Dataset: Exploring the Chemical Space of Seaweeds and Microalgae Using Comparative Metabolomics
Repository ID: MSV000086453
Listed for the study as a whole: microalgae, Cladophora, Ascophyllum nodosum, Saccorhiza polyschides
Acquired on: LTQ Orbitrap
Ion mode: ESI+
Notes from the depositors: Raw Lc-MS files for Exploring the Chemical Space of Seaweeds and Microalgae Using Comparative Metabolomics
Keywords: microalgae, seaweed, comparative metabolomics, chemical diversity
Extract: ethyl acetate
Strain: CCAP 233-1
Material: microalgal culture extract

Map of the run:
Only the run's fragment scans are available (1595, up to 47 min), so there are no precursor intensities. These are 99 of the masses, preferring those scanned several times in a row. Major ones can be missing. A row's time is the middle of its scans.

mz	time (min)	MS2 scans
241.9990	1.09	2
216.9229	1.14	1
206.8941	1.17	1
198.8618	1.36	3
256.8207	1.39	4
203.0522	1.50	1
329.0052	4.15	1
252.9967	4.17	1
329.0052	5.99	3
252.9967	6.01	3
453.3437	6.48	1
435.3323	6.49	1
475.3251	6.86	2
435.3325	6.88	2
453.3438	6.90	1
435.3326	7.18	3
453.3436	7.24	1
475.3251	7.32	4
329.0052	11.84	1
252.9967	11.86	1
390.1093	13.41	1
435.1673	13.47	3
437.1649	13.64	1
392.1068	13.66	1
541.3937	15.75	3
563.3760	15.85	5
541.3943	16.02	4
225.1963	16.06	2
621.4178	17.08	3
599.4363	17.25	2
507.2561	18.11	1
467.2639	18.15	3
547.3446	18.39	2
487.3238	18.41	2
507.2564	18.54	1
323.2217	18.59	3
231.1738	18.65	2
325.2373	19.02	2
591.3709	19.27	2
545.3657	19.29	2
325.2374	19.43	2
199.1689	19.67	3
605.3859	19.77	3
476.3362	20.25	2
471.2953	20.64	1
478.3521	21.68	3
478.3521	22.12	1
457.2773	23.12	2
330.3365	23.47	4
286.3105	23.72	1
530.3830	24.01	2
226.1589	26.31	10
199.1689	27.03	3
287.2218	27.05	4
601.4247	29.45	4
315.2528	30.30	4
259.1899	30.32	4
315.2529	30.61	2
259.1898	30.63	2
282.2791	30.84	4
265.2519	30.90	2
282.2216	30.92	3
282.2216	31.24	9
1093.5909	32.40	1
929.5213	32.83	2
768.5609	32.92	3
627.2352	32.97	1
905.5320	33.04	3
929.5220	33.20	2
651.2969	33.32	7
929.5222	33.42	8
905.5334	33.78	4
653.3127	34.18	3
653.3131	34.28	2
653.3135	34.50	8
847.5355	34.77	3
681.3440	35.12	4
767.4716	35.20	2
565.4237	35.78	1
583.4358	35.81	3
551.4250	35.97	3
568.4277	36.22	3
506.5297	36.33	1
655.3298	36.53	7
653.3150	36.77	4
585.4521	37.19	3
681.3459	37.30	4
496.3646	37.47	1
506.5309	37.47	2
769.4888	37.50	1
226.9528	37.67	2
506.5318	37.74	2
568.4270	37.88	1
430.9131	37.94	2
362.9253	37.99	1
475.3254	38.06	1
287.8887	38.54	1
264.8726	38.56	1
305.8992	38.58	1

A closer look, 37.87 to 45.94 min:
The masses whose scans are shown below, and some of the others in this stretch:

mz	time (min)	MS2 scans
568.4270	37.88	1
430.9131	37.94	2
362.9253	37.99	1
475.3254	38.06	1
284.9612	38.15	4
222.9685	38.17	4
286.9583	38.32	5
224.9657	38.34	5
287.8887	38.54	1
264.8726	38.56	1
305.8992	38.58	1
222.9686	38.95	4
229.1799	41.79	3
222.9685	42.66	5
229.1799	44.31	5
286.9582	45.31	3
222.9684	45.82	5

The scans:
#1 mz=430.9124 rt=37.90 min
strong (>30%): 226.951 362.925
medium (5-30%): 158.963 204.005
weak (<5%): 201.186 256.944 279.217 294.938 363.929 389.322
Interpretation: Likely salt cluster ion. Estimated probability 0.80.

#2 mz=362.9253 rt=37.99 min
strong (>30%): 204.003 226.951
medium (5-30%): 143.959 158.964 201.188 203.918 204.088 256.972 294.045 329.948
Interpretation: Likely salt cluster ion. A better scan would help confirm this. Estimated probability 0.78.

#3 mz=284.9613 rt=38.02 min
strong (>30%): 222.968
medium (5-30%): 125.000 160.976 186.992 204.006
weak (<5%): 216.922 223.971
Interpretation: Tentatively Tris(2-chloroethyl) phosphate, O=P(OCCCl)(OCCCl)OCCCl or a related isomer (C6H12Cl3O4P, [M+H]+). Estimated probability 0.55.
Possible structures for C6H12Cl3O4P [M+H]+ (probability): 42% Tris(2-chloroethyl) phosphate, O=P(OCCCl)(OCCCl)OCCCl | 58% none of these

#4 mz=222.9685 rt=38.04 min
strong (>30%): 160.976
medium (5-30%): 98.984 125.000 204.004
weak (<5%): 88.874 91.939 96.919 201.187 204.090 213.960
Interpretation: Composition C4H10Cl2O4P+; not identified further. Possibly formed in the source. Estimated probability 0.95.

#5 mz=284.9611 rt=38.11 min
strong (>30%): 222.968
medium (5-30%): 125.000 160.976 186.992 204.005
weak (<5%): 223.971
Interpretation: Putatively Tris(2-chloroethyl) phosphate (C6H12Cl3O4P, [M+H]+): O=P(OCCCl)(OCCCl)OCCCl Stereochemistry is not determined. Belongs to Organic phosphoric acids and derivatives.

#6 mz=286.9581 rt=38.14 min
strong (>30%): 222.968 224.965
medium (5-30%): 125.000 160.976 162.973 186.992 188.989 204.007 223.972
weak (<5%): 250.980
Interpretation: Tentative composition C6H13Cl3O4P+. What was isolated is the M+2 isotope of that ion.

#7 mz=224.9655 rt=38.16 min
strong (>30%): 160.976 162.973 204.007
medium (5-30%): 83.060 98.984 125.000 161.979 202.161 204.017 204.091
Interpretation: Likely inorganic or metal-containing ion. Estimated probability 0.80.

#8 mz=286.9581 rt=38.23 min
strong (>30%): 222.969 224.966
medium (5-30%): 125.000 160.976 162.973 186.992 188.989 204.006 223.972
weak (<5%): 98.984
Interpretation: Tentative composition C6H13Cl3O4P+. What was isolated is the M+2 isotope of that ion.

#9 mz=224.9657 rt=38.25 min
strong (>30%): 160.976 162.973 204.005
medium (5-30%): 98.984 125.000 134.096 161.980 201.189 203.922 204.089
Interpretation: Likely inorganic or metal-containing ion. Estimated probability 0.80.

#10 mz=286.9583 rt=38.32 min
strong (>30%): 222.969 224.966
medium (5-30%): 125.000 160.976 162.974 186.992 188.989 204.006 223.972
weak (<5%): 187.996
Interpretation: Tentative composition C6H13Cl3O4P+. What was isolated is the M+2 isotope of that ion. Estimated probability 0.84.

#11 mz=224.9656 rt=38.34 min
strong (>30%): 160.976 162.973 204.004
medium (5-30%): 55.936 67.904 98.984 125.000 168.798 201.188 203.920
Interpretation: Likely inorganic or metal-containing ion. Estimated probability 0.80.

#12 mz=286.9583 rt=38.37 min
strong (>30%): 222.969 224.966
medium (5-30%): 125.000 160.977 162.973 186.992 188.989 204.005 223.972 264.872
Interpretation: Tentative composition C6H13Cl3O4P+. What was isolated is the M+2 isotope of that ion.

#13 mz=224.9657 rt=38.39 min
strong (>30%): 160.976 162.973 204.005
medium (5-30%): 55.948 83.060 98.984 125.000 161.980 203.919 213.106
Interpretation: Likely inorganic or metal-containing ion. Estimated probability 0.80.

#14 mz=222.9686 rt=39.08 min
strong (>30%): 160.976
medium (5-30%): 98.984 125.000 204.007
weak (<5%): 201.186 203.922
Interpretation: Tentative composition C4H10Cl2O4P+. Estimated probability 0.71. Likely class: Organic phosphoric acids and derivatives. Possibly formed in the source.

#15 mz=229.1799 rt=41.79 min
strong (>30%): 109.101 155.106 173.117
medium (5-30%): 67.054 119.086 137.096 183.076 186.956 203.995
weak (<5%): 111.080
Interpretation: C13H25O3+; most likely C13H24O3 as [M+H]+. No structure assigned. Estimated probability 0.72.
Peak assignments: 67.054: C5H7+ | 109.101: C8H13+ | 119.086: C9H11+ | 155.106: C9H15O2+ loss of C4H10O | 173.117: C9H17O3+ loss of C4H8

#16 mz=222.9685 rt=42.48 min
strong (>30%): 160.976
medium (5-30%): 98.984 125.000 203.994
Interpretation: Tentative composition C4H10Cl2O4P+. Estimated probability 0.71. Likely class: Organic phosphoric acids and derivatives. Possibly formed in the source.

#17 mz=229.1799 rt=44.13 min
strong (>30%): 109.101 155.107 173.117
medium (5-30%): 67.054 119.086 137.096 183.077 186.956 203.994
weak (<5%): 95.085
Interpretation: C13H25O3+; most likely C13H24O3 as [M+H]+. No structure assigned. Estimated probability 0.72.
Peak assignments: 67.054: C5H7+ | 95.085: C7H11+ | 109.101: C8H13+ | 119.086: C9H11+ | 155.107: C9H15O2+ loss of C4H10O | 173.117: C9H17O3+ loss of C4H8

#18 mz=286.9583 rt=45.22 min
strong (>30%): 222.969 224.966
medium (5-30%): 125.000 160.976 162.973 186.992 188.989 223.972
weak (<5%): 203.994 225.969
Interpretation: Tentative composition C6H13Cl3O4P+. What was isolated is the M+2 isotope of that ion. Estimated probability 0.84.

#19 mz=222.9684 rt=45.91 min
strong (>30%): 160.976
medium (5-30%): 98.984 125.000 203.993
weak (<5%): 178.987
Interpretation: Tentative composition C4H10Cl2O4P+. Estimated probability 0.71. Likely class: Organic phosphoric acids and derivatives. Possibly formed in the source.

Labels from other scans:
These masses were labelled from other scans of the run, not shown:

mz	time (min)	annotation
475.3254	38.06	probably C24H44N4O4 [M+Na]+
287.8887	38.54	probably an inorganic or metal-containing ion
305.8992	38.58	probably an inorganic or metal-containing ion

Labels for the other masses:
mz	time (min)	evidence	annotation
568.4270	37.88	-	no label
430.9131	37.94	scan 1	probably a salt cluster ion
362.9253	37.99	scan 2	probably a salt cluster ion
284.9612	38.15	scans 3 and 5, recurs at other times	putatively Tris(2-chloroethyl) phosphate, C6H12Cl3O4P [M+H]+, usually a lab contaminant (perhaps background, or a peak's tail)
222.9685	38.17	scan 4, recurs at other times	probably C4H10Cl2O4P+ (perhaps background, or a peak's tail)
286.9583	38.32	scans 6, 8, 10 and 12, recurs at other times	perhaps an isotope peak of C6H13Cl3O4P+ (perhaps background, or a peak's tail)
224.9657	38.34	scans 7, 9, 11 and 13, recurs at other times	probably an inorganic or metal-containing ion (perhaps background, or a peak's tail)
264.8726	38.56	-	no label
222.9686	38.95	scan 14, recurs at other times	tentatively C4H10Cl2O4P+ (perhaps background, or a peak's tail)
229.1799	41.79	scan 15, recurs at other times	probably C13H24O3 [M+H]+ (perhaps background, or a peak's tail)
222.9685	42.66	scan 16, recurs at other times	tentatively C4H10Cl2O4P+ (perhaps background, or a peak's tail)
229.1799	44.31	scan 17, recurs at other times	probably C13H24O3 [M+H]+ (perhaps background, or a peak's tail)
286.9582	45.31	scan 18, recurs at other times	perhaps an isotope peak of C6H13Cl3O4P+ (perhaps background, or a peak's tail)
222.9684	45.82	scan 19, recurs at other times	tentatively C4H10Cl2O4P+ (perhaps background, or a peak's tail)